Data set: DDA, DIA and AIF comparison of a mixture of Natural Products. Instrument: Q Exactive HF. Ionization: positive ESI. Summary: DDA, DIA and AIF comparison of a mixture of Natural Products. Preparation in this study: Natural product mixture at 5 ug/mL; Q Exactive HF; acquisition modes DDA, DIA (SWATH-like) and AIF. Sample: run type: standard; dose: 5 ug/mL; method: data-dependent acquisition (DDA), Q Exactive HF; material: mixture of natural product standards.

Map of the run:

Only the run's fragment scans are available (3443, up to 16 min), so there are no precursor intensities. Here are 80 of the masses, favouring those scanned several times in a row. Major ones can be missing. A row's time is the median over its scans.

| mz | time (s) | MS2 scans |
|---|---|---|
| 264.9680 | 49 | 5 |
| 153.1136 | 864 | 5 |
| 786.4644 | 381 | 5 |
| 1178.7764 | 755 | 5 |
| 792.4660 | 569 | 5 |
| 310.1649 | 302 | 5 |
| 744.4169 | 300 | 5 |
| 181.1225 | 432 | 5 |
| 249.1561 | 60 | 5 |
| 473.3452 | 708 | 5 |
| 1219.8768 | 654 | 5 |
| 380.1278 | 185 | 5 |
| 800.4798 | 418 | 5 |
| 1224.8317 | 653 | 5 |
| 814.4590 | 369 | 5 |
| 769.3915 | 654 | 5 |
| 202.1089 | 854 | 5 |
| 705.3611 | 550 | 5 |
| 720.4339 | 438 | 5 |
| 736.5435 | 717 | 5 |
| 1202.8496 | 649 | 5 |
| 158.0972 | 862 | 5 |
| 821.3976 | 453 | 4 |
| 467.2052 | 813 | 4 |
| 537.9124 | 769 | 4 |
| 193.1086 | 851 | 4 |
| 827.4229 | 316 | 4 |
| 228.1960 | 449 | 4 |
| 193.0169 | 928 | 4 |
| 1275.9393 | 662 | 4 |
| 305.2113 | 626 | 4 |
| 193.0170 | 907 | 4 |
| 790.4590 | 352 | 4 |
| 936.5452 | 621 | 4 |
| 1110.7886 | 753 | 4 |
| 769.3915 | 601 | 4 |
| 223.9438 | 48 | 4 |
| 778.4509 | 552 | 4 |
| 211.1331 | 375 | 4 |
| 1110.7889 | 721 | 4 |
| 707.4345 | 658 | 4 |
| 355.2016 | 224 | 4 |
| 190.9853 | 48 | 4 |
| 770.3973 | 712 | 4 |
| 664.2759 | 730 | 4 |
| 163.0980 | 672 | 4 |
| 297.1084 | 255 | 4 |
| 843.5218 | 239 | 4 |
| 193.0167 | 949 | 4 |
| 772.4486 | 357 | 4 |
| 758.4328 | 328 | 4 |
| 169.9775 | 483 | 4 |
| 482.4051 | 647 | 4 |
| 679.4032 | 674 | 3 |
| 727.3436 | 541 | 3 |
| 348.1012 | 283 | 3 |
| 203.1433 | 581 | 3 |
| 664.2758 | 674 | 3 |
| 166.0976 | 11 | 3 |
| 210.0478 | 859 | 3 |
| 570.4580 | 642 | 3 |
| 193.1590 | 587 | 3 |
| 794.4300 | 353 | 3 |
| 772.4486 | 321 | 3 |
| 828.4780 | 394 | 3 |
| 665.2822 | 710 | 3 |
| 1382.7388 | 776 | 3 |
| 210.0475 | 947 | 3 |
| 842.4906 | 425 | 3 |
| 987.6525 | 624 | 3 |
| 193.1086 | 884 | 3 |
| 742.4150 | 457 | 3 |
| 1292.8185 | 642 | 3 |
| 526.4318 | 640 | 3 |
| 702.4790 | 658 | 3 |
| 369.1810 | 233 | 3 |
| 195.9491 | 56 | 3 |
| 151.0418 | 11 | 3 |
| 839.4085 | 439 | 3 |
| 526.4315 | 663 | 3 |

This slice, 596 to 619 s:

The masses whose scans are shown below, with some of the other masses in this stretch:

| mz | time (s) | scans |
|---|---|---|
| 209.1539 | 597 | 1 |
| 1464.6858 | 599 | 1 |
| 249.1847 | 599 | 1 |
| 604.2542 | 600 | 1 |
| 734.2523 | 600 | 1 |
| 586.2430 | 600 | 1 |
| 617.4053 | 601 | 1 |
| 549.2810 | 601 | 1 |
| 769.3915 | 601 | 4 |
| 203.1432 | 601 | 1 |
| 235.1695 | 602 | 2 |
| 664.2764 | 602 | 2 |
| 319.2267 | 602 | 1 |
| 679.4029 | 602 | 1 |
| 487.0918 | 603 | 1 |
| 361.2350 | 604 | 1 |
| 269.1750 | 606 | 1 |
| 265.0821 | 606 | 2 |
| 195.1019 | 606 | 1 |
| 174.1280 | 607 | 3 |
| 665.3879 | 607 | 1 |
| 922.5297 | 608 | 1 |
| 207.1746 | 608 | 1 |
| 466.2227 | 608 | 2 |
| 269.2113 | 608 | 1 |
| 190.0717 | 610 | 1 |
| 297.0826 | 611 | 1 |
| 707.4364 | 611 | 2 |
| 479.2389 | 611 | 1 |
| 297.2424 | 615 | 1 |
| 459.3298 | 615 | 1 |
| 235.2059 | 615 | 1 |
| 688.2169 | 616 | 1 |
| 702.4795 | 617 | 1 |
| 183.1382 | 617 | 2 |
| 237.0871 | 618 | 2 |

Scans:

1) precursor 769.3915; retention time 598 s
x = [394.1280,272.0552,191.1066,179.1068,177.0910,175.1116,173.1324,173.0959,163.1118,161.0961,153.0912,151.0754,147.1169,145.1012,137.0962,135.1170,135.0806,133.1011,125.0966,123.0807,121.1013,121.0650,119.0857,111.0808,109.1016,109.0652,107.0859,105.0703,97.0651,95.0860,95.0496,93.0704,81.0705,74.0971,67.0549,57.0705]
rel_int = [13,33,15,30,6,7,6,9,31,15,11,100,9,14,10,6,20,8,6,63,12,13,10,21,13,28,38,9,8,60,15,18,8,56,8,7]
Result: Ion C41H57N2O12+, likely [M+H]+ of C41H56N2O12; structure open.
Ranked candidates for C41H56N2O12 [M+H]+:
  29% CCN(CC)C(=O)COc1cc2c(O)c3c(O)c(C)c4c(c13)C(=O)C(C)(OC=CC(OC)C(C)C(O)C(C)C(O)C(C)C(O)C(C)C=CC=C(C)C(=O)N2)O4
  7% CCCNCc1c2c(O)c3c(O)c(C)c4c(c3c1O)C(=O)C(C)(OC=CC(OC)C(C)C(OC(C)=O)C(C)C(O)C(C)C(O)C(C)C=CC=C(C)C(=O)N2)O4
  64% something else
Annotated peaks:
  57.0705: C4H9+
  67.0549: C5H7+
  74.0971: C4H12N+
  81.0705: C6H9+
  93.0704: C7H9+
  95.0496: C6H7O+
  95.0860: C7H11+
  97.0651: C6H9O+
  105.0703: C8H9+
  107.0859: C8H11+
  109.0652: C7H9O+
  109.1016: C8H13+
  111.0808: C7H11O+
  119.0857: C9H11+
  121.0650: C8H9O+
  121.1013: C9H13+
  123.0807: C8H11O+
  125.0966: C8H13O+
  133.1011: C10H13+
  135.0806: C9H11O+
  135.1170: C10H15+
  137.0962: C9H13O+
  145.1012: C11H13+
  147.1169: C11H15+
  151.0754: C9H11O2+
  153.0912: C9H13O2+
  161.0961: C11H13O+
  163.1118: C11H15O+
  173.0959: C12H13O+
  173.1324: C13H17+
  175.1116: C12H15O+
  177.0910: C11H13O2+
  179.1068: C11H15O2+
  191.1066: C12H15O2+
  272.0552: C14H10NO5+
  394.1280: C22H20NO6+

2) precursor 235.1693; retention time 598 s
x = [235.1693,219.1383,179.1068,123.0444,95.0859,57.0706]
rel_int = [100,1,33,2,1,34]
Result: [M+H]+ of C15H22O2; best candidate, uncertain: 3,5-Ditert-butyl-4-hydroxybenzaldehyde, CC(C)(C)c1cc(C=O)cc(C(C)(C)C)c1O.
Ranked candidates for C15H22O2 [M+H]+:
  59% 3,5-Ditert-butyl-4-hydroxybenzaldehyde, CC(C)(C)c1cc(C=O)cc(C(C)(C)C)c1O
  6% 3,5-Di-tert-butylsalicylaldehyde, CC(C)(C)c1cc(C=O)c(O)c(C(C)(C)C)c1
  35% something else
Annotated peaks:
  57.0706: C4H9+
  123.0444: C7H7O2+
  179.1068: C11H15O2+ (loss of C4H8)
  235.1693: C15H23O2+ precursor

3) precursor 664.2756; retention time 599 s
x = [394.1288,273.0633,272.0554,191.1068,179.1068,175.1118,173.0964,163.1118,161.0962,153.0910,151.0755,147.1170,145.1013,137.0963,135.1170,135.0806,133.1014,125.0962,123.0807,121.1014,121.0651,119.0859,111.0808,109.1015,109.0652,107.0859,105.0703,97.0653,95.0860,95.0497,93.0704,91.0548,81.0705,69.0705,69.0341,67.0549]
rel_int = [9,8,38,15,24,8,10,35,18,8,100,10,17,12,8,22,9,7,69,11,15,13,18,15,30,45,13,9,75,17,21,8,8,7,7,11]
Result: Ion formula C36H42NO11+; adduct and structure open.
Annotated peaks:
  67.0549: C5H7+
  69.0341: C4H5O+
  69.0705: C5H9+
  81.0705: C6H9+
  91.0548: C7H7+
  93.0704: C7H9+
  95.0497: C6H7O+
  95.0860: C7H11+
  97.0653: C6H9O+
  105.0703: C8H9+
  107.0859: C8H11+
  109.0652: C7H9O+
  109.1015: C8H13+
  111.0808: C7H11O+
  119.0859: C9H11+
  121.0651: C8H9O+
  121.1014: C9H13+
  123.0807: C8H11O+
  125.0962: C8H13O+
  133.1014: C10H13+
  135.0806: C9H11O+
  135.1170: C10H15+
  137.0963: C9H13O+
  145.1013: C11H13+
  147.1170: C11H15+
  151.0755: C9H11O2+
  153.0910: C9H13O2+
  161.0962: C11H13O+
  163.1118: C11H15O+
  173.0964: C12H13O+
  175.1118: C12H15O+
  179.1068: C11H15O2+
  191.1068: C12H15O2+
  272.0554: C14H10NO5+
  394.1288: C22H20NO6+

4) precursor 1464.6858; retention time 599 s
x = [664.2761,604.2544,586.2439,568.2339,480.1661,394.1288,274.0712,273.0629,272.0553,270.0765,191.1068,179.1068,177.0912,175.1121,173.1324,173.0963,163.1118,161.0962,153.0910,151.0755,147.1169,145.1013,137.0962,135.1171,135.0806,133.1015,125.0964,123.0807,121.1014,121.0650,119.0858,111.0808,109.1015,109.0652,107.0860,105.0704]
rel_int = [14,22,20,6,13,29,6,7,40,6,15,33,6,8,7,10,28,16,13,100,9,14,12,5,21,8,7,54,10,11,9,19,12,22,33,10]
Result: By mass alone: 173.1324 C13H17+, 163.1118 C11H15O+, 147.1169 C11H15+, 145.1013 C11H13+, 137.0962 C9H13O+, 135.1171 C10H15+, 135.0806 C9H11O+, 133.1015 C10H13+, 125.0964 C8H13O+, 123.0807 C8H11O+, 121.1014 C9H13+, 121.0650 C8H9O+, 119.0858 C9H11+, 111.0808 C7H11O+, 109.1015 C8H13+, 109.0652 C7H9O+, 107.0860 C8H11+, 105.0704 C8H9+.

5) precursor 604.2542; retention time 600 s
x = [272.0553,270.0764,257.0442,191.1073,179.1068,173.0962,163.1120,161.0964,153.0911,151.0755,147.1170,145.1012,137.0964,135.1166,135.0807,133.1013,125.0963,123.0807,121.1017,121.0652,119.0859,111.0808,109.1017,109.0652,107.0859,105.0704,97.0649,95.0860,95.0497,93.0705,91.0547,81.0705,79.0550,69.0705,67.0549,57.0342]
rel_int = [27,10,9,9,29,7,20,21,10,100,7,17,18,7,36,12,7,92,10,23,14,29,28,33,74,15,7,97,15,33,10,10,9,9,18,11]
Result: Best ion formula, uncertain: C34H38NO9+.
Ranked candidates for C34H41NO11 [M+H-2H2O]+:
  10% Demethyl-desacetyl-rifamycin S, CC1=CC=CC(C)C(O)C(C)C(O)C(C)C(O)C(C)C(O)C=COC2(C)Oc3c(C)c(O)c4c(c3C2=O)C(=O)C=C(NC1=O)C4=O
  90% something else
Annotated peaks:
  57.0342: C3H5O+
  67.0549: C5H7+
  69.0705: C5H9+
  79.0550: C6H7+
  81.0705: C6H9+
  91.0547: C7H7+
  93.0705: C7H9+
  95.0497: C6H7O+
  95.0860: C7H11+
  97.0649: C6H9O+
  105.0704: C8H9+
  107.0859: C8H11+
  109.0652: C7H9O+
  109.1017: C8H13+
  111.0808: C7H11O+
  119.0859: C9H11+
  121.0652: C8H9O+
  121.1017: C9H13+
  123.0807: C8H11O+
  125.0963: C8H13O+
  133.1013: C10H13+
  135.0807: C9H11O+
  135.1166: C10H15+
  137.0964: C9H13O+
  145.1012: C11H13+
  147.1170: C11H15+
  151.0755: C9H11O2+
  153.0911: C9H13O2+
  161.0964: C11H13O+
  163.1120: C11H15O+
  173.0962: C12H13O+
  179.1068: C11H15O2+
  191.1073: C12H15O2+
  257.0442: C14H9O5+
  270.0764: C15H12NO4+
  272.0553: C14H10NO5+

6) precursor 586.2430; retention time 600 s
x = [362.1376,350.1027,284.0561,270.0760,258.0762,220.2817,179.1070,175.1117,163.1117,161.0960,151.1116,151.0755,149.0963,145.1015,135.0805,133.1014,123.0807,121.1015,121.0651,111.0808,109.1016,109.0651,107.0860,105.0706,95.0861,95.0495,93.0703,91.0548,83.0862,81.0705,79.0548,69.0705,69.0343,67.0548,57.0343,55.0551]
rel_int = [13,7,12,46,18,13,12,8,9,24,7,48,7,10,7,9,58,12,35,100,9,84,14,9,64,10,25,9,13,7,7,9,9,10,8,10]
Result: Tentative formulas, best first: C34H36NO8+ 0.14. By mass alone: 163.1117 C11H15O+, 151.1116 C10H15O+, 149.0963 C10H13O+, 145.1015 C11H13+, 135.0805 C9H11O+, 133.1014 C10H13+, 123.0807 C8H11O+, 121.1015 C9H13+, 121.0651 C8H9O+, 111.0808 C7H11O+, 109.1016 C8H13+, 109.0651 C7H9O+, 107.0860 C8H11+, 95.0861 C7H11+, 95.0495 C6H7O+, 93.0703 C7H9+, 91.0548 C7H7+, 83.0862 C6H11+, 81.0705 C6H9+, 79.0548 C6H7+, 69.0705 C5H9+, 67.0548 C5H7+.

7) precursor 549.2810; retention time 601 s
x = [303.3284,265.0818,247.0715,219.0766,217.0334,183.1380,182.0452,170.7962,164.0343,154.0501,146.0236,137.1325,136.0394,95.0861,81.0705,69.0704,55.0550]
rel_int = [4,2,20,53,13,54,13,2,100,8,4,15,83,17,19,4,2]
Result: C28H40N2O9, seen as [M+H]+. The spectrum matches Antimycin A, CCCCCCC1C(=O)OC(C)C(NC(=O)c2cccc(NC=O)c2O)C(=O)OC(C)C1OC(=O)CC(C)C (MSI level 2).
Annotated peaks:
  81.0705: C6H9+
  95.0861: C7H11+
  136.0394: C7H6NO2+ (*c1cccc(NC=O)c1O)
  137.1325: C10H17+
  154.0501: C7H8NO3+
  164.0343: C8H6NO3+ (*C(=O)c1cccc(NC=O)c1O)
  182.0452: C8H8NO4+
  183.1380: C11H19O2+
  219.0766: C11H11N2O3+
  247.0715: C12H11N2O4+
  265.0818: C12H13N2O5+

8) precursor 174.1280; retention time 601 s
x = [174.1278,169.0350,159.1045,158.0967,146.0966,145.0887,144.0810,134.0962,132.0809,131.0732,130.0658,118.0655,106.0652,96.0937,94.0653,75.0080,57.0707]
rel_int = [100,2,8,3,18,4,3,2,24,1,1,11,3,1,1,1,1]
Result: [M+H]+ of C12H15N. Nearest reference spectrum 2,2,4-Trimethyl-1,2-dihydroquinoline, c1cccc2c1C(C)=CC(C)(C)N2; the fit is partial, so an isomer is as likely.
Annotated peaks:
  118.0655: C8H8N+ (loss of C4H8)
  132.0809: C9H10N+ (loss of C3H6)
  144.0810: C10H10N+ (loss of C2H6)
  145.0887: C10H11N+•
  158.0967: C11H12N+ (loss of CH4)
  159.1045: C11H13N+•
  174.1278: C12H16N+ precursor

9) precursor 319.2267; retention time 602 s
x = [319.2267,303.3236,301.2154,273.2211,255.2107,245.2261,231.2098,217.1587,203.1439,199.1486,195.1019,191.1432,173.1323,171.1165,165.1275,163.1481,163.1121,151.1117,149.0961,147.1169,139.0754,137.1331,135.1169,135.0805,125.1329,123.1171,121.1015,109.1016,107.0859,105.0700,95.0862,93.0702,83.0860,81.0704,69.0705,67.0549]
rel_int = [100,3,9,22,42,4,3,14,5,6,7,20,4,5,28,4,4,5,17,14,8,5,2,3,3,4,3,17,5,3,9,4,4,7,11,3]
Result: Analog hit: 7-hydroxy-1,4a-dimethyl-9-oxo-7-propan-2-yl-2,3,4,4b,5,6,10,10a-octahydrophenanthrene-1-carboxylic acid | CC(C)C1(O)C=C2C(=O)CC3C(C)(C(=O)O)CCCC3(C)C2CC1 | [M+H-H2O]+ | delta +2.0157 | +H2. Ion formula C20H31O3+. The scaffold is a hypothesis.
Annotated peaks:
  81.0704: C6H9+
  83.0860: C6H11+
  93.0702: C7H9+
  95.0862: C7H11+
  107.0859: C8H11+
  109.1016: C8H13+
  121.1015: C9H13+
  123.1171: C9H15+
  125.1329: C9H17+
  135.0805: C9H11O+
  135.1169: C10H15+
  137.1331: C10H17+
  139.0754: C8H11O2+
  147.1169: C11H15+
  149.0961: C10H13O+
  151.1117: C10H15O+
  163.1121: C11H15O+
  163.1481: C12H19+
  165.1275: C11H17O+
  173.1323: C13H17+
  191.1432: C13H19O+
  199.1486: C15H19+
  203.1439: C14H19O+
  217.1587: C15H21O+
  245.2261: C18H29+ (loss of C2H2O3)
  255.2107: C19H27+ (loss of CH2O2 + H2O)
  273.2211: C19H29O+ (loss of CH2O2)
  319.2267: C20H31O3+ precursor

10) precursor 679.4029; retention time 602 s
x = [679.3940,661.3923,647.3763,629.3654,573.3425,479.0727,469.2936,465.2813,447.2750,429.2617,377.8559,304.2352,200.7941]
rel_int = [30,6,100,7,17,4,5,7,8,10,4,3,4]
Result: Ion C35H60NaO11+, likely [M+Na]+ of C35H60O11; structure open. Class: Fatty Acyls.
Ranked candidates for C35H60O11 [M+Na]+:
  51% Monensin B, COC(C(C)C(=O)O)C(C)C1OC2(CCC(C)(C3CCC(C)(C4OC(C5OC(O)(CO)C(C)CC5C)CC4C)O3)O2)CC(O)C1C
  3% COC(C(C)C(=O)O)C(C)C1OC2(CCC(C)(C3CCC(C)(C4OC(C5OC(C)(O)C(C)CC5C)CC4(C)O)O3)O2)CC(O)C1C (in silico)
  46% something else
Annotated peaks:
  429.2617: C24H38NaO5+
  447.2750: C26H39O6+
  469.2936: C27H42NaO5+
  647.3763: C34H56NaO10+ (loss of CH4O)
  661.3923: C35H58NaO10+ (loss of H2O)

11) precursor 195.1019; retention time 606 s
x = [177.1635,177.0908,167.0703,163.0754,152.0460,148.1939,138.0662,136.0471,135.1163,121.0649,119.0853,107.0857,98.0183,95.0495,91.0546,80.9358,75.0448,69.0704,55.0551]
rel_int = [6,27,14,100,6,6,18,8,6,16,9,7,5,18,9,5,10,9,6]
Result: Ion C11H15O3+, likely [M+H]+ of C11H14O3; structure open.
Annotated peaks:
  55.0551: C4H7+
  69.0704: C5H9+
  75.0448: C3H7O2+
  91.0546: C7H7+
  95.0495: C6H7O+
  107.0857: C8H11+ (loss of C3H4O3)
  119.0853: C9H11+ (loss of C2H4O3)
  121.0649: C8H9O+ (loss of C3H6O2)
  163.0754: C10H11O2+ (loss of CH4O)
  167.0703: C9H11O3+ (loss of C2H4)
  177.0908: C11H13O2+ (loss of H2O)

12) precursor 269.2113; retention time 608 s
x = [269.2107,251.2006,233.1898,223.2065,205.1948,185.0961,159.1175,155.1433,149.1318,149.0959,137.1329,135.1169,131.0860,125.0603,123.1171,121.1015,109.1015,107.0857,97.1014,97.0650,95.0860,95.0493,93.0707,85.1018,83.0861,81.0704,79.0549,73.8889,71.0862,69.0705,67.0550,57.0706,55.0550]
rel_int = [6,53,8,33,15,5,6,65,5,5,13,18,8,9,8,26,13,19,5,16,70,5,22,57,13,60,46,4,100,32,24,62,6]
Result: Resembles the [M+H-H2O]+ spectrum of 8-hydroxy-8-(3-octyloxiran-2-yl)octanoic acid (CCCCCCCCC1OC1C(O)CCCCCCC(=O)O, m/z 297.2424); the precursor differs by -C2H4. Ion formula C16H29O3+. Treat the relationship as a lead only.
Annotated peaks:
  55.0550: C4H7+
  57.0706: C4H9+
  67.0550: C5H7+
  69.0705: C5H9+
  71.0862: C5H11+
  79.0549: C6H7+
  81.0704: C6H9+
  83.0861: C6H11+
  85.1018: C6H13+
  93.0707: C7H9+
  95.0493: C6H7O+
  95.0860: C7H11+
  97.0650: C6H9O+
  97.1014: C7H13+
  107.0857: C8H11+
  109.1015: C8H13+
  121.1015: C9H13+
  123.1171: C9H15+
  131.0860: C10H11+
  135.1169: C10H15+
  137.1329: C10H17+
  149.1318: C11H17+
  155.1433: C10H19O+
  205.1948: C15H25+ (loss of CH2O2 + H2O)
  223.2065: C15H27O+ (loss of CH2O2)
  233.1898: C16H25O+ (loss of 2 H2O)
  251.2006: C16H27O2+ (loss of H2O)
  269.2107: C16H29O3+ precursor

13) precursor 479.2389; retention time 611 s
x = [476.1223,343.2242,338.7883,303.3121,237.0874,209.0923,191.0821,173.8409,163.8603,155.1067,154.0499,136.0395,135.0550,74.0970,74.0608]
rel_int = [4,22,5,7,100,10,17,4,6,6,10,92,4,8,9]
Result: Ion C24H35N2O8+, likely [M+H]+ of C24H34N2O8; structure open.
Annotated peaks:
  74.0608: C3H8NO+
  74.0970: C4H12N+
  135.0550: C7H7N2O+
  136.0395: C7H6NO2+
  154.0499: C7H8NO3+
  155.1067: C9H15O2+
  191.0821: C10H11N2O2+
  209.0923: C10H13N2O3+
  237.0874: C11H13N2O4+
  343.2242: C17H31N2O5+

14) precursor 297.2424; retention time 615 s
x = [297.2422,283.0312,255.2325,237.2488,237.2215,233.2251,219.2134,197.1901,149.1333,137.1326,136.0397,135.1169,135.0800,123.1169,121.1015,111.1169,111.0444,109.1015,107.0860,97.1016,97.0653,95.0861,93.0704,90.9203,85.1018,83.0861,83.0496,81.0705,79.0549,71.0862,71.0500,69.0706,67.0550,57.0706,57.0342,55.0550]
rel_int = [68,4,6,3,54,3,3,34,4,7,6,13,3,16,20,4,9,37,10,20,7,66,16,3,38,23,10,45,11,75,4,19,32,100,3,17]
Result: Ion formula C18H33O3+; adduct and structure open.
Annotated peaks:
  55.0550: C4H7+
  57.0706: C4H9+
  67.0550: C5H7+
  69.0706: C5H9+
  71.0862: C5H11+
  79.0549: C6H7+
  81.0705: C6H9+
  83.0496: C5H7O+
  83.0861: C6H11+
  85.1018: C6H13+
  93.0704: C7H9+
  95.0861: C7H11+
  97.0653: C6H9O+
  97.1016: C7H13+
  107.0860: C8H11+
  109.1015: C8H13+
  111.0444: C6H7O2+
  111.1169: C8H15+
  121.1015: C9H13+
  123.1169: C9H15+
  135.1169: C10H15+
  137.1326: C10H17+
  149.1333: C11H17+
  197.1901: C13H25O+
  237.2215: C16H29O+ (loss of C2H4O2)
  255.2325: C16H31O2+ (loss of C2H2O)
  297.2422: C18H33O3+ precursor

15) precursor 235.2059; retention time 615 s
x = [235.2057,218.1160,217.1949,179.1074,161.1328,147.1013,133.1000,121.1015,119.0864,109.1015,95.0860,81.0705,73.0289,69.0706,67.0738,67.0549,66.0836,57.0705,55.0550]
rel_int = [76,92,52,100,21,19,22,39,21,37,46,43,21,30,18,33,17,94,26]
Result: Ion formula C16H27O+; adduct and structure open.
Annotated peaks:
  55.0550: C4H7+
  57.0705: C4H9+
  67.0549: C5H7+
  69.0706: C5H9+
  81.0705: C6H9+
  95.0860: C7H11+
  109.1015: C8H13+
  119.0864: C9H11+
  121.1015: C9H13+
  161.1328: C12H17+ (loss of C4H10O)
  217.1949: C16H25+ (loss of H2O)
  235.2057: C16H27O+ precursor

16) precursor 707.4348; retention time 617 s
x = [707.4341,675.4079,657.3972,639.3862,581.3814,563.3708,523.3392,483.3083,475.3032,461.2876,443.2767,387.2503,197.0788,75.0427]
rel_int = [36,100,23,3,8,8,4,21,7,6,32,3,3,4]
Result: Ion C37H64NaO11+, likely [M+Na]+ of C37H64O11; structure open.
Annotated peaks:
  443.2767: C25H40NaO5+
  461.2876: C25H42NaO6+
  475.3032: C26H44NaO6+
  483.3083: C28H44NaO5+
  675.4079: C36H60NaO10+ (loss of CH4O)
  707.4341: C37H64NaO11+ precursor

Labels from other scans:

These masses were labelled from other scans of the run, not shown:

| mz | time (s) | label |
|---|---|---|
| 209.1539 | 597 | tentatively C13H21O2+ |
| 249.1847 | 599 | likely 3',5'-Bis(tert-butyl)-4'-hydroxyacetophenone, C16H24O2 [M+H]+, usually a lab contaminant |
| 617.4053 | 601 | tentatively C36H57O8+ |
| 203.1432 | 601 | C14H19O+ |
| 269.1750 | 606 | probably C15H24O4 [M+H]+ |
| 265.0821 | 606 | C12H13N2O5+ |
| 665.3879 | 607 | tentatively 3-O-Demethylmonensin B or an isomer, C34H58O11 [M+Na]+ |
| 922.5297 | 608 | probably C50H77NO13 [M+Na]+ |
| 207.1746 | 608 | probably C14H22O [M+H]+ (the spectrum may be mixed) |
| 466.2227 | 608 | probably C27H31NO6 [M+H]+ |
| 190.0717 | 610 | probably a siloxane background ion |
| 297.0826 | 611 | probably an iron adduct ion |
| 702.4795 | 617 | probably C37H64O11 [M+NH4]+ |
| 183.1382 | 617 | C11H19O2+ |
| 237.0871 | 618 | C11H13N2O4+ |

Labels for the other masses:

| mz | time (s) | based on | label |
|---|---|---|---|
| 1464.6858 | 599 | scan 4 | unlabelled |
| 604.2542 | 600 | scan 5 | tentatively C34H38NO9+ |
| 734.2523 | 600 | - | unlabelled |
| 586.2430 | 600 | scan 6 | unlabelled |
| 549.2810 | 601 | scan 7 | putatively Antimycin A, C28H40N2O9 [M+H]+ |
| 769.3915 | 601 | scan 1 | probably C41H56N2O12 [M+H]+ |
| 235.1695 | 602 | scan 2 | tentatively 3,5-Ditert-butyl-4-hydroxybenzaldehyde, C15H22O2 [M+H]+, usually a lab contaminant |
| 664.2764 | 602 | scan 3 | C36H42NO11+ |
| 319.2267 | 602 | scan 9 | C20H31O3+ |
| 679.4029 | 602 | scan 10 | probably C35H60O11 [M+Na]+ |
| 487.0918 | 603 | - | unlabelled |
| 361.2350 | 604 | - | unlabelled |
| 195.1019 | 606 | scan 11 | probably C11H14O3 [M+H]+ |
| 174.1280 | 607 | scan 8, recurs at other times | tentatively 2,2,4-Trimethyl-1,2-dihydroquinoline or an isomer, C12H15N [M+H]+, usually a lab contaminant (perhaps background, or a peak's tail) |
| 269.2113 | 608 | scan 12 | C16H29O3+ |
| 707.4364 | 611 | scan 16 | probably C37H64O11 [M+Na]+ |
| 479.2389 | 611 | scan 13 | probably C24H34N2O8 [M+H]+ |
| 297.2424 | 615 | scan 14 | C18H33O3+ |
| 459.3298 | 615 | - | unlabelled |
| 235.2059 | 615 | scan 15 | C16H27O+ |
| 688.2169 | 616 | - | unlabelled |